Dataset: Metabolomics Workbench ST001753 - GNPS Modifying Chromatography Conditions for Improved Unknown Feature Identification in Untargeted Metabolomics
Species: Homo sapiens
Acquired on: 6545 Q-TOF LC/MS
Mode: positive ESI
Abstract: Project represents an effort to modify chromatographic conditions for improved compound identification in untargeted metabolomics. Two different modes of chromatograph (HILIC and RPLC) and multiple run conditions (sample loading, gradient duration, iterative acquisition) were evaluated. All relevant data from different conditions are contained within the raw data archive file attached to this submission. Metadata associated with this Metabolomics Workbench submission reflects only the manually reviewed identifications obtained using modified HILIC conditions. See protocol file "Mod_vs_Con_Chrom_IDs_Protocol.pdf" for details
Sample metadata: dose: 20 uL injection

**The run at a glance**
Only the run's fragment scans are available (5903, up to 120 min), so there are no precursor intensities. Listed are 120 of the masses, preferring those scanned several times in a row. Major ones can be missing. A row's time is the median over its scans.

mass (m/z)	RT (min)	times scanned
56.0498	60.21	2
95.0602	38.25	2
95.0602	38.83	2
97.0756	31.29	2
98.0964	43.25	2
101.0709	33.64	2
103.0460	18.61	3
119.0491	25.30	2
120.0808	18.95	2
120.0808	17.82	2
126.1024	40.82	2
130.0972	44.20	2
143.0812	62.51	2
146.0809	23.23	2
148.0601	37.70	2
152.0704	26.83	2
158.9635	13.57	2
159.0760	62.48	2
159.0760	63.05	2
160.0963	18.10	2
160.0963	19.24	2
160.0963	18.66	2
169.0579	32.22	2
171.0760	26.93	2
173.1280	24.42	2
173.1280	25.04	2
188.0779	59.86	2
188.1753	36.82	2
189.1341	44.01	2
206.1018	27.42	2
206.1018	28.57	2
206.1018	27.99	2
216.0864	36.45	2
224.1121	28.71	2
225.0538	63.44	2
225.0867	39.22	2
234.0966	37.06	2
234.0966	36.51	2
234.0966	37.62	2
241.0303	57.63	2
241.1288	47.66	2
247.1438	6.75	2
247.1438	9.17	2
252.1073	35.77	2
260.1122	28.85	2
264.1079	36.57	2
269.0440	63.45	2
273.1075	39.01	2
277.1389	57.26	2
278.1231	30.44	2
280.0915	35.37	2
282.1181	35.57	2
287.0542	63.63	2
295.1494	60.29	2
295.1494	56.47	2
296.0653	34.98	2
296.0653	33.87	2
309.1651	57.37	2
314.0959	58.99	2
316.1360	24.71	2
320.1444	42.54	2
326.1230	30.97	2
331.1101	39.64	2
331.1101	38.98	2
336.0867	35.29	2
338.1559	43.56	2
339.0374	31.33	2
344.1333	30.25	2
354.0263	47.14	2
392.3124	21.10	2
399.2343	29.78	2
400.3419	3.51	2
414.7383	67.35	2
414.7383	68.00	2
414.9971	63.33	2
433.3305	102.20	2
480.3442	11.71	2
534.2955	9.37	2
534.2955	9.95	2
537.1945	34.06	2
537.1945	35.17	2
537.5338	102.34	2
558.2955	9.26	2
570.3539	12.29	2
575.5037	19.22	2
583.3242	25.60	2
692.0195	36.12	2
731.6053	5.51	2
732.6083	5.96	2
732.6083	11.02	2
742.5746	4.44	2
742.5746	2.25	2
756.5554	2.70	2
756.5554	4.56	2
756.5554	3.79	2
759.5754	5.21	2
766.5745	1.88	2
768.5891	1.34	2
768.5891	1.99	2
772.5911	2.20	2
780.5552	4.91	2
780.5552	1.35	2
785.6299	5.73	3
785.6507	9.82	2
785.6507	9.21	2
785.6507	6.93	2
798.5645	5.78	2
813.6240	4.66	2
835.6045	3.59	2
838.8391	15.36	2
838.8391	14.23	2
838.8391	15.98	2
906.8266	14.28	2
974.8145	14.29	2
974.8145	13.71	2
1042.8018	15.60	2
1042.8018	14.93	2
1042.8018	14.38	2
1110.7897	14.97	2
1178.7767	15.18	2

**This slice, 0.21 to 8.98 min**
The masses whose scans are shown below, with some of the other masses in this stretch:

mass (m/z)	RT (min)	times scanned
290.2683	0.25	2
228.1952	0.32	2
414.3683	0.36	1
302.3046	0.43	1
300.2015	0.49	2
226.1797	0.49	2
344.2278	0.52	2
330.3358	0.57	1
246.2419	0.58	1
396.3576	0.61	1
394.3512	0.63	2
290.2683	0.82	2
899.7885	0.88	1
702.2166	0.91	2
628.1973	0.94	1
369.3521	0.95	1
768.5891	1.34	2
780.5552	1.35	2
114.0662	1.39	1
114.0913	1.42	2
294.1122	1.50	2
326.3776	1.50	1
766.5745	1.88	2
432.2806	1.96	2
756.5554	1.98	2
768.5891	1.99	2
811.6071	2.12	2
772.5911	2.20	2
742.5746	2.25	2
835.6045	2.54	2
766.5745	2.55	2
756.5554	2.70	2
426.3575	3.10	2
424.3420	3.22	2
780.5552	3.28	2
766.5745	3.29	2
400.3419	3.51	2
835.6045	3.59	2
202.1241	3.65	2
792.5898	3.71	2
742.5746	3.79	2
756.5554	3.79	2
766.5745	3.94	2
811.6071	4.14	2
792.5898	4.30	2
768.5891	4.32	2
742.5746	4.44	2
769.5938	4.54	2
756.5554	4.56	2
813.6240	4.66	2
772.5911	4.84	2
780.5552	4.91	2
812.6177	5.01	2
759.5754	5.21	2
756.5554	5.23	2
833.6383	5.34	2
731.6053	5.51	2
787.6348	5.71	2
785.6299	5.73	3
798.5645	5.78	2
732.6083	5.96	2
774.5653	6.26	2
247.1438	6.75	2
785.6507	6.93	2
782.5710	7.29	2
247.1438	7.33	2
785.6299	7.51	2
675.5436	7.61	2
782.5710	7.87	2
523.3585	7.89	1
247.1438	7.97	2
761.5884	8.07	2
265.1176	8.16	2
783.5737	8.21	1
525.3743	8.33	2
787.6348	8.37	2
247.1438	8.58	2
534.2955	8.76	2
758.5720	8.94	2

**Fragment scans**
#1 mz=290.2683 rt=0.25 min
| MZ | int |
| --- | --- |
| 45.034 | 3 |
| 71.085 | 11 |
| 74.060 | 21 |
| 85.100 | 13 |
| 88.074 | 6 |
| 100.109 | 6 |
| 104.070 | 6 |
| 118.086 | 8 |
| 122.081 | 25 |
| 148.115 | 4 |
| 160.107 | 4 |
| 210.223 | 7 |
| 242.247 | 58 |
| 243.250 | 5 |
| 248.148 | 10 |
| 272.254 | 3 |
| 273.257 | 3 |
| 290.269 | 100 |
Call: [M+H]+ of C16H35NO3; a weak lead is N,N-bis(2-hydroxyethyl)dodecan-1-amine oxide, CCCCCCCCCCCC[N+]([O-])(CCO)CCO or something close to it. Likely class: Organonitrogen compounds.
Assigned peaks: 290.269: precursor | 242.247: C15H32NO+ (loss of CH4O2) | 122.081: C4H12NO3+ (loss of C12H24) | 118.086: C5H12NO2+ (loss of C11H24O) | 104.070: C4H10NO2+ (loss of C12H26O) | 85.100: C6H13+ | 74.060: C3H8NO+ | 71.085: C5H11+ | 45.034: C2H5O+
Ranked candidates for C16H35NO3 [M+H]+: N,N-bis(2-hydroxyethyl)dodecan-1-amine oxide, CCCCCCCCCCCC[N+]([O-])(CCO)CCO: 0.29 | other: 0.71

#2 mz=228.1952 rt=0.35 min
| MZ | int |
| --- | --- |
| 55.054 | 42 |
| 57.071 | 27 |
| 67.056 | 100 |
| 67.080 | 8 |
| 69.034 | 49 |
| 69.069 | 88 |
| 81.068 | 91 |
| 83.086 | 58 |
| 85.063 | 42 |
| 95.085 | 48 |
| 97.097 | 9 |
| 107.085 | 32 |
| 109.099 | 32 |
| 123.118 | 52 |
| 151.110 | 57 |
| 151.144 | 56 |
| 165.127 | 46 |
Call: Ion formula C13H26NO2+; adduct and structure open. This scan alone may not settle the call.

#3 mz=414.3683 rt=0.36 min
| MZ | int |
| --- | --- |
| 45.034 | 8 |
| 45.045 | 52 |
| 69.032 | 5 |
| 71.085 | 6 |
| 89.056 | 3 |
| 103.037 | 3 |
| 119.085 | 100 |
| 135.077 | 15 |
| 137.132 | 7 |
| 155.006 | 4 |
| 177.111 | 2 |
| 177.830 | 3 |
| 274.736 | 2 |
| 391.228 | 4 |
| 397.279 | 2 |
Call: Small ions: 71.085 C5H11+, 45.034 C2H5O+. Formula candidates: C23H48N3O3+, score 0.32. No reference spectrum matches.

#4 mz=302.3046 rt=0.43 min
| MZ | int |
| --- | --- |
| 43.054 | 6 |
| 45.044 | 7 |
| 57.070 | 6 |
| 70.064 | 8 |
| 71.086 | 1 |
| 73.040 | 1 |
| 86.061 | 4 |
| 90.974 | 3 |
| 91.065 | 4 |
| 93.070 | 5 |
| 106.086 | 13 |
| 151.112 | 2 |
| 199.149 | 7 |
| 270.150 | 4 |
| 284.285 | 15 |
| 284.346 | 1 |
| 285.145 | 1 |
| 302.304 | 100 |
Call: Likely formula C18H39NO2 ([M+H]+, ion C18H40NO2+). Likely class: Fatty Acyls.
Assigned peaks: 302.304: precursor | 106.086: C4H12NO2+ (loss of C14H28) | 93.070: C7H9+ | 86.061: C4H8NO+ | 71.086: C5H11+ | 70.064: C4H8N+ | 57.070: C4H9+ | 43.054: C3H7+

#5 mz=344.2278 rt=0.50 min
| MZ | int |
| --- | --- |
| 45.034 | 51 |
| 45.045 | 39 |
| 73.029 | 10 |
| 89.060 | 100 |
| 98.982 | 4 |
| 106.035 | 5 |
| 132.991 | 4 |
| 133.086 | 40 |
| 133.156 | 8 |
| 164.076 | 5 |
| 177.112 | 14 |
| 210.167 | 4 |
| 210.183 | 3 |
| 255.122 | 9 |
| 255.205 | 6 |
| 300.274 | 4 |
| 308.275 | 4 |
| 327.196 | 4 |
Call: [M+NH4]+ of C14H30O8, probably heptaethylene glycol, OCCOCCOCCOCCOCCOCCOCCO. Likely class: Organooxygen compounds. This scan alone may not settle the call.
Assigned peaks: 177.112: C8H17O4+ | 133.086: C6H13O3+ | 89.060: C4H9O2+ | 73.029: C3H5O2+ | 45.034: C2H5O+
Ranked candidates for C14H30O8 [M+NH4]+: heptaethylene glycol, OCCOCCOCCOCCOCCOCCOCCO: 0.83 | other: 0.17

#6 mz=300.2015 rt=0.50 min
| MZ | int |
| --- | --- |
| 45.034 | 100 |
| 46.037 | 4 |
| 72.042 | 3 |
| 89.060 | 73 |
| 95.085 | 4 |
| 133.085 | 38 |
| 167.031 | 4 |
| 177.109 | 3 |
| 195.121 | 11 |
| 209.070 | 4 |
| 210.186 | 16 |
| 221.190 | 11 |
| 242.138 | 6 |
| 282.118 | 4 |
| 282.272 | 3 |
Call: [M+NH4]+ of C12H26O7, probably Hexaethylene glycol, OCCOCCOCCOCCOCCOCCO.
Assigned peaks: 133.085: C6H13O3+ | 95.085: C7H11+ | 89.060: C4H9O2+ | 45.034: C2H5O+
Ranked candidates for C12H26O7 [M+NH4]+: Hexaethylene glycol, OCCOCCOCCOCCOCCOCCO: 0.88 | other: 0.12

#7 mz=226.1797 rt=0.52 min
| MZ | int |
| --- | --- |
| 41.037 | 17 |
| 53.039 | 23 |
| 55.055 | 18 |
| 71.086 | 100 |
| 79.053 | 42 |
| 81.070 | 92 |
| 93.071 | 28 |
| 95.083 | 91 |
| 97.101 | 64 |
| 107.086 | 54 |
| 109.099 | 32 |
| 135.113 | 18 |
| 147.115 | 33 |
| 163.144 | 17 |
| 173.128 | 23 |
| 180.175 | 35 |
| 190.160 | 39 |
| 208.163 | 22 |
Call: Best ion formula, uncertain: C13H24NO2+.
Assigned peaks: 190.160: C13H20N+ (loss of 2 H2O) | 180.175: C12H22N+ (loss of CH2O2) | 107.086: C8H11+ (loss of C5H13NO2) | 97.101: C7H13+ (loss of C6H11NO2) | 93.071: C7H9+ (loss of C6H15NO2) | 81.070: C6H9+ (loss of C7H15NO2) | 79.053: C6H7+ (loss of C7H17NO2) | 71.086: C5H11+ (loss of C8H13NO2) | 55.055: C4H7+ (loss of C9H17NO2) | 53.039: C4H5+ (loss of C9H19NO2)

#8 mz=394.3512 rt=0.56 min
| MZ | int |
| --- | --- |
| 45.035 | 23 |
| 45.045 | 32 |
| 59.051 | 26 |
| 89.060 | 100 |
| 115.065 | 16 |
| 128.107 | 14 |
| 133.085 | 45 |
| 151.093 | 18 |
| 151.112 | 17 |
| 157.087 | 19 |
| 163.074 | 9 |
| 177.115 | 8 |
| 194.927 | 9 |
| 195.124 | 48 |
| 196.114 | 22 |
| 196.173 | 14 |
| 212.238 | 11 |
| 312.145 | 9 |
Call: Likely formula C21H44O5 ([M+NH4]+, ion C21H48NO5+). Likely class: Organooxygen compounds. This scan alone may not settle the call.
Assigned peaks: 212.238: C14H30N+ | 195.124: C8H19O5+ (loss of C13H29N) | 157.087: C8H13O3+ | 151.112: C10H15O+
Ranked candidates for C21H44O5 [M+NH4]+: 2-[2-[2-(2-tridecoxyethoxy)ethoxy]ethoxy]ethanol, CCCCCCCCCCCCCOCCOCCOCCOCCO: 0.14 | CCCCCCCCCCCC(C)OCCOCCOCCOCCO (in silico): 0.03 | other: 0.83

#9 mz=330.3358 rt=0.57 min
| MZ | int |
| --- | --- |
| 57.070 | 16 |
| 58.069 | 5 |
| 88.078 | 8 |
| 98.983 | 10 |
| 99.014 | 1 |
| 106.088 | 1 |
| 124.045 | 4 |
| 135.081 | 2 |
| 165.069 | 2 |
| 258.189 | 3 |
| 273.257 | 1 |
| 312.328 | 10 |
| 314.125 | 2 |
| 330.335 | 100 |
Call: Ion formula C20H44NO2+; adduct and structure open.

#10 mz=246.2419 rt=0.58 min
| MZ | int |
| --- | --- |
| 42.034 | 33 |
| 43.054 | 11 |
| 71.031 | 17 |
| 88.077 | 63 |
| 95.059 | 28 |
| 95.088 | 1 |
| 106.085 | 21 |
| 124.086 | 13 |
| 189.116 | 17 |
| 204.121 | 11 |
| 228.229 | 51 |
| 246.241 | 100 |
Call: Likely formula C14H31NO2 ([M+H]+, ion C14H32NO2+).

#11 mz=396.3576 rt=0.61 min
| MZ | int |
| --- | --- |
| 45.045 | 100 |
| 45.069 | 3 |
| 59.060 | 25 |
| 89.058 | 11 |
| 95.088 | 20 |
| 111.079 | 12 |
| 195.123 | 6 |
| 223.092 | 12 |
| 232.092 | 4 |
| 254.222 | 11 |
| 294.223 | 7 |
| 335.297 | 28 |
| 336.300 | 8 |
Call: Formula candidates: C23H46N3O2+, score 0.58. Top candidate: [M+H]+ of C23H45N3O2. Under C23H46N3O2+: peaks explained: 335.297 C22H39O2+, 254.222 C14H28N3O+, 59.060 C2H7N2+. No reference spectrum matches.

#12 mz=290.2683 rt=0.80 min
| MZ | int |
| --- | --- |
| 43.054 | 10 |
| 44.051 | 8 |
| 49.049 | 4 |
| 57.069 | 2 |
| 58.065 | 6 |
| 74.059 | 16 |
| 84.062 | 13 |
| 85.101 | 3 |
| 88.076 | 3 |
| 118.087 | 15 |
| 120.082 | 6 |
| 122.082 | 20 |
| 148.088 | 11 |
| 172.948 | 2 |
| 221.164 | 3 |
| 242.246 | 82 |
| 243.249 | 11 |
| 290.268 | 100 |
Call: Likely formula C16H35NO3 ([M+H]+, ion C16H36NO3+). Likely class: Organonitrogen compounds.
Assigned peaks: 290.268: precursor | 242.246: C15H32NO+ (loss of CH4O2) | 118.087: C5H12NO2+ (loss of C11H24O) | 74.059: C3H8NO+ | 58.065: C3H8N+ | 44.051: C2H6N+ | 43.054: C3H7+
Ranked candidates for C16H35NO3 [M+H]+: N,N-bis(2-hydroxyethyl)dodecan-1-amine oxide, CCCCCCCCCCCC[N+]([O-])(CCO)CCO: 0.38 | other: 0.62

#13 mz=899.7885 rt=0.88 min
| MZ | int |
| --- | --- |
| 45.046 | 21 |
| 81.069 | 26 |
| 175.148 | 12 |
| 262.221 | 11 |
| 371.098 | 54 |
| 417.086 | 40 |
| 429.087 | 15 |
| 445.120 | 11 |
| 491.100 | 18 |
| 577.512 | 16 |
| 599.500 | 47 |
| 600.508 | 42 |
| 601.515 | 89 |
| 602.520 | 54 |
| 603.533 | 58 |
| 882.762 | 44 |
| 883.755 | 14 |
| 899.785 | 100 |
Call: Mass differences fit NH3 to 882.762. Small ions: 81.069 C6H9+. No confident formula. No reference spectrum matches.

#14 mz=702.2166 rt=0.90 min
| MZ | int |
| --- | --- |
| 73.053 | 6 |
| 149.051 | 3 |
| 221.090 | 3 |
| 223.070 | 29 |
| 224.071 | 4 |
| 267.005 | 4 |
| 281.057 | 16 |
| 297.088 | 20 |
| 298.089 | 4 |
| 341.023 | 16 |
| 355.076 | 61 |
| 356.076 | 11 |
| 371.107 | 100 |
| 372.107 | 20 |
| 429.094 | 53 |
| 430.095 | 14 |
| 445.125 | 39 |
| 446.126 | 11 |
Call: Reads as siloxane background ion.

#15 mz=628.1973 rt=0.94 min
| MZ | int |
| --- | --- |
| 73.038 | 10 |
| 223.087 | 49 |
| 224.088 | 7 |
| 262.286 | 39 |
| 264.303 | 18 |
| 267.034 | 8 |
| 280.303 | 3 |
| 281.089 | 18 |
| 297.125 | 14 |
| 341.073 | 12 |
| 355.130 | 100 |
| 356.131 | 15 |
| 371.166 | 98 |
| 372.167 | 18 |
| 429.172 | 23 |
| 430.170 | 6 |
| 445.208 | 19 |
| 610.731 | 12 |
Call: Reads as siloxane background ion. This scan alone may not settle the call.

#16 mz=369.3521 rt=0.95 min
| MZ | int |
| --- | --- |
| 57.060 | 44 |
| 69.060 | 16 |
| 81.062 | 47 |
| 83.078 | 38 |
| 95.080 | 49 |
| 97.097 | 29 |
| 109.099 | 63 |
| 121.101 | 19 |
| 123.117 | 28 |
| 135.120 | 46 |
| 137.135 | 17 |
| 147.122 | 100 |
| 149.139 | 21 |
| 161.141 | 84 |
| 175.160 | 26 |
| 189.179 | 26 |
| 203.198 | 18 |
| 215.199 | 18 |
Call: Best ion formula, uncertain: C27H45+. This scan alone may not settle the call. Much of the strong signal is not assigned to this ion.

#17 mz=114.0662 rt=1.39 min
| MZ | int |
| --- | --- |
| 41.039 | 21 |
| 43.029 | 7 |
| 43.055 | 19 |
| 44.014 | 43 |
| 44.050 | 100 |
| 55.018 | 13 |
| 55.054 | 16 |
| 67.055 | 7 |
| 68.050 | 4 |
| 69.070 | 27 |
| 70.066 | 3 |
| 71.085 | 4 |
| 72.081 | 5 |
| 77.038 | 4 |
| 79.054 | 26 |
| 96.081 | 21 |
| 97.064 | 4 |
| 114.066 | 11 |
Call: Best ion formula, uncertain: C4H8N3O+. This spectrum alone may not be enough to confirm it.
Assigned peaks: 114.066: precursor | 55.018: C3H3O+ (loss of CH5N3) | 44.050: C2H6N+ (loss of C2H2N2O) | 44.014: CH2NO+ (loss of C3H6N2) | 43.055: C3H7+ (loss of CHN3O) | 41.039: C3H5+ (loss of CH3N3O)
Ranked candidates for C4H7N3O [M+H]+: Creatinine, CN1CC(=O)NC1=N: 0.35 | other: 0.65

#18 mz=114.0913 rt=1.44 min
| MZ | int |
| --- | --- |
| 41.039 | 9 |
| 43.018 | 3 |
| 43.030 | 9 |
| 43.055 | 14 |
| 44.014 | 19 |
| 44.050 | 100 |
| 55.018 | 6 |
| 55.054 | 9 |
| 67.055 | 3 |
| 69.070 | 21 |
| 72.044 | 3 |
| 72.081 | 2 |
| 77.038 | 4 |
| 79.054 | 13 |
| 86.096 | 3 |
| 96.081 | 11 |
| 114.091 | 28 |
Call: [M+H]+ of C6H11NO, probably Caprolactam, OC1=NCCCCC1. Likely class: Lactams.
Assigned peaks: 114.091: precursor | 96.081: C6H10N+ (loss of H2O) | 79.054: C6H7+ (loss of H2O + NH3) | 69.070: C5H9+ (loss of CH3NO) | 55.054: C4H7+ (loss of C2H5NO) | 55.018: C3H3O+ (loss of C3H9N) | 44.050: C2H6N+ (loss of C4H6O) | 44.014: CH2NO+ (loss of C5H10) | 43.055: C3H7+ (loss of C3H5NO) | 41.039: C3H5+ (loss of C3H7NO)
Ranked candidates for C6H11NO [M+H]+: Caprolactam, OC1=NCCCCC1: 0.80 | Cyclohexanone oxime, ON=C1CCCCC1: 0.09 | other: 0.11

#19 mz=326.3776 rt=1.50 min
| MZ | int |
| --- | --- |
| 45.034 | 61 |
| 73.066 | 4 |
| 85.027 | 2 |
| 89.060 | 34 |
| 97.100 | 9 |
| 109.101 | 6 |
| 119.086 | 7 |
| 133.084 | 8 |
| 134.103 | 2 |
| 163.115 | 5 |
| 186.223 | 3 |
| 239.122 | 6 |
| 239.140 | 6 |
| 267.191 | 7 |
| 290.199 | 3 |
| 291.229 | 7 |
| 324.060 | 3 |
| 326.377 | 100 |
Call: Best ion formula, uncertain: C22H48N+.

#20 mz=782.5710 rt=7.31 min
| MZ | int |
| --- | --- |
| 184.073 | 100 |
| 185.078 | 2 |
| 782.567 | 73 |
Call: Likely formula C44H80NO8P ([M+H]+, ion C44H81NO8P+). Likely class: Glycerophospholipids.
Assigned peaks: 782.567: precursor | 184.073: C5H15NO4P+

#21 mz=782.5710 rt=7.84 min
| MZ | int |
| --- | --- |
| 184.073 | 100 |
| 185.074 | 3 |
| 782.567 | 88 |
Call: Likely formula C44H80NO8P ([M+H]+, ion C44H81NO8P+). Likely class: Glycerophospholipids.
Assigned peaks: 782.567: precursor | 184.073: C5H15NO4P+

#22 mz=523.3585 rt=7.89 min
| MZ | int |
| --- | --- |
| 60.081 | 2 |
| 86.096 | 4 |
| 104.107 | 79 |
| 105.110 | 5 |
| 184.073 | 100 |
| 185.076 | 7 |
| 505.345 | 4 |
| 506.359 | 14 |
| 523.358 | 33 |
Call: Ion formula C26H53NO7P+; adduct and structure open. Likely class: Glycerophospholipids. What was isolated is the M+1 isotope of that ion.

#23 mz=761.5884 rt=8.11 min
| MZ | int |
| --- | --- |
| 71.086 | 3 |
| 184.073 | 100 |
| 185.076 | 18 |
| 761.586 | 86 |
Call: Likely the lipid PC 34:1 (C42H82NO8P, [M+H]+). What was isolated is the M+1 isotope of that ion.

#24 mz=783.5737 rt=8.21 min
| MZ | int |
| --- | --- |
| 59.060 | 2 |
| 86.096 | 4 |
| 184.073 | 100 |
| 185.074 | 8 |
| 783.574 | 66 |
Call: Likely the lipid PC 36:4 (C44H80NO8P, [M+H]+). What was isolated is the M+1 isotope of that ion.

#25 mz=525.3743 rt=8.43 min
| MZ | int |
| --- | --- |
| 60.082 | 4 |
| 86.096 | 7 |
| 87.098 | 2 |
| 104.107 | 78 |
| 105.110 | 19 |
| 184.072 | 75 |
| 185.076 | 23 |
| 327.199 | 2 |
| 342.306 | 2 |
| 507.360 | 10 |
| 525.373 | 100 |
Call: Ion formula C26H55NO7P+; adduct and structure open. Likely class: Glycerophospholipids. What was isolated is the M+1 isotope of that ion.

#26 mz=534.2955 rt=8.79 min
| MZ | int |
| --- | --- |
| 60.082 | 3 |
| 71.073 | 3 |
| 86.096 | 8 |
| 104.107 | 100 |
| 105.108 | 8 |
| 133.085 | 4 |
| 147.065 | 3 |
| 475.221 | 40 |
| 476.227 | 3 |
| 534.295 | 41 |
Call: Likely the lipid LPC 16:0 (C24H50NO7P, [M+K]+).
Assigned peaks: 534.295: precursor | 475.221: C21H41KO7P+ (loss of C3H9N) | 104.107: C5H14NO+ | 86.096: C5H12N+

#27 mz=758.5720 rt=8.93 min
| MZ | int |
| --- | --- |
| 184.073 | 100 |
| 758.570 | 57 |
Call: Likely formula C42H80NO8P ([M+H]+, ion C42H81NO8P+). Likely class: Glycerophospholipids.
Assigned peaks: 758.570: precursor | 184.073: C5H15NO4P+

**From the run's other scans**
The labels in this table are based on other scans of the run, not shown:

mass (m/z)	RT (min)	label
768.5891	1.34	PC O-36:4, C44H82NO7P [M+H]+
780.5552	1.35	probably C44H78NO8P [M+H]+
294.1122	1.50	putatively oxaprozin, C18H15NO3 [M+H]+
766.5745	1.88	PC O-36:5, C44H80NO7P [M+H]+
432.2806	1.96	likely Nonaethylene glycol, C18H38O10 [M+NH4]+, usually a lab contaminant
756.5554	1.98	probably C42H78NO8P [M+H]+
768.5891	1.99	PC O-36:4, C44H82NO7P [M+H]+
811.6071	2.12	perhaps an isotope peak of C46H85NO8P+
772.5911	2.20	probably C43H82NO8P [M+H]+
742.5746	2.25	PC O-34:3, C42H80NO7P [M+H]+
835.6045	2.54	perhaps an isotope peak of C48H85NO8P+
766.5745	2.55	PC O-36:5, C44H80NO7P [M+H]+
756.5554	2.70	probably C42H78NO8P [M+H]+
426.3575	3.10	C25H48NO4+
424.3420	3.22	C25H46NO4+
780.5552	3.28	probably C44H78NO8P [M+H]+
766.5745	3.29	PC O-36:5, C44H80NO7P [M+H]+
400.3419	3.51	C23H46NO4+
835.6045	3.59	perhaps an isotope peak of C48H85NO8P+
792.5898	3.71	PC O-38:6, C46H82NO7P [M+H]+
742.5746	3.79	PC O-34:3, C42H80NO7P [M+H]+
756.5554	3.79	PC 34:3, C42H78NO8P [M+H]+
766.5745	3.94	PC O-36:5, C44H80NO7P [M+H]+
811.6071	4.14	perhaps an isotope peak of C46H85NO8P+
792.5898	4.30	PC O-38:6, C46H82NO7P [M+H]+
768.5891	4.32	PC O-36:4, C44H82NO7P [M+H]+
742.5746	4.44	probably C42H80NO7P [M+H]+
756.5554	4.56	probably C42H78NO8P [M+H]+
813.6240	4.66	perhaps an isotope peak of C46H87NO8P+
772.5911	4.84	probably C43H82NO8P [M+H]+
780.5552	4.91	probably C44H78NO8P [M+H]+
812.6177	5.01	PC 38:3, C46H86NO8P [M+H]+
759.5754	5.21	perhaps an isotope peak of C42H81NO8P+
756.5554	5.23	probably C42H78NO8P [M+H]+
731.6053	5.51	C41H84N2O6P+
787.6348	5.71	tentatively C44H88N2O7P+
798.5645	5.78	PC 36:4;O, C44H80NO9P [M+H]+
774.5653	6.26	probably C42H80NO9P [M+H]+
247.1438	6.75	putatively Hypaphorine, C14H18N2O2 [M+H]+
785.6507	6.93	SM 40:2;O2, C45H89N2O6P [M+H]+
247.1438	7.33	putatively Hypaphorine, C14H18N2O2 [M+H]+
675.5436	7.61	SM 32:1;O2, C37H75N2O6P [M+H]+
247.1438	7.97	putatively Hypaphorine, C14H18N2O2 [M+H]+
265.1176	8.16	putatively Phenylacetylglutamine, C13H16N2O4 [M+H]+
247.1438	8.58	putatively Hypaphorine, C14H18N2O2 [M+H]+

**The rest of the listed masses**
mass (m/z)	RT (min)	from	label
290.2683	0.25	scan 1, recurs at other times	tentatively N,N-bis(2-hydroxyethyl)dodecan-1-amine oxide or an isomer, C16H35NO3 [M+H]+, usually a lab contaminant (perhaps background, or a peak's tail)
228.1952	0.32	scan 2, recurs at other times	probably C13H26NO2+ (perhaps background, or a peak's tail)
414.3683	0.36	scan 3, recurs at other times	unassigned (perhaps background, or a peak's tail)
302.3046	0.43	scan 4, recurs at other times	probably C18H39NO2 [M+H]+ (perhaps background, or a peak's tail)
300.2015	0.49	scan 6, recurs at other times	likely Hexaethylene glycol, C12H26O7 [M+NH4]+, usually a lab contaminant (perhaps background, or a peak's tail)
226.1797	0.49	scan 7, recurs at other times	tentatively C13H24NO2+ (perhaps background, or a peak's tail)
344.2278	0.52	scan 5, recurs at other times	likely heptaethylene glycol, C14H30O8 [M+NH4]+, usually a lab contaminant (perhaps background, or a peak's tail)
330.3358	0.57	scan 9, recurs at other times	probably C20H44NO2+ (perhaps background, or a peak's tail)
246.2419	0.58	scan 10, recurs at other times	probably C14H31NO2 [M+H]+ (perhaps background, or a peak's tail)
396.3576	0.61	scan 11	unassigned
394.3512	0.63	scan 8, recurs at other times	probably C21H44O5 [M+NH4]+ (perhaps background, or a peak's tail)
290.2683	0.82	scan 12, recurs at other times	probably C16H35NO3 [M+H]+ (perhaps background, or a peak's tail)
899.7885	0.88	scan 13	unassigned
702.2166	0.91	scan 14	probably a siloxane background ion
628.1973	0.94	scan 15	probably a siloxane background ion
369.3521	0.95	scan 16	tentatively C27H45+ (the spectrum may be mixed)
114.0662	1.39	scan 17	tentatively C4H8N3O+
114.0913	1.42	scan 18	likely Caprolactam, C6H11NO [M+H]+, usually a lab contaminant
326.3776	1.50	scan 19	tentatively C22H48N+
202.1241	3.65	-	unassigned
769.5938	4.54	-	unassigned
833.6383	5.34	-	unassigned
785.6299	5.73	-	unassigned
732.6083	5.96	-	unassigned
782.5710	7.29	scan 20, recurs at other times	probably C44H80NO8P [M+H]+ (perhaps background, or a peak's tail)
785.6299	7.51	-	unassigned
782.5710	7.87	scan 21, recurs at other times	probably C44H80NO8P [M+H]+ (perhaps background, or a peak's tail)
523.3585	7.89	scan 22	perhaps an isotope peak of C26H53NO7P+
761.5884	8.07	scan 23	perhaps an isotope peak of C42H83NO8P+
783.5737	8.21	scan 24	perhaps an isotope peak of C44H81NO8P+
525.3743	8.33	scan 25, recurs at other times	perhaps an isotope peak of C26H55NO7P+ (perhaps background, or a peak's tail)
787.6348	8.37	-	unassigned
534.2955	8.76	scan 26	likely LPC 16:0, C24H50NO7P [M+K]+
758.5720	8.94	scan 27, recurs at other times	probably C42H80NO8P [M+H]+ (perhaps background, or a peak's tail)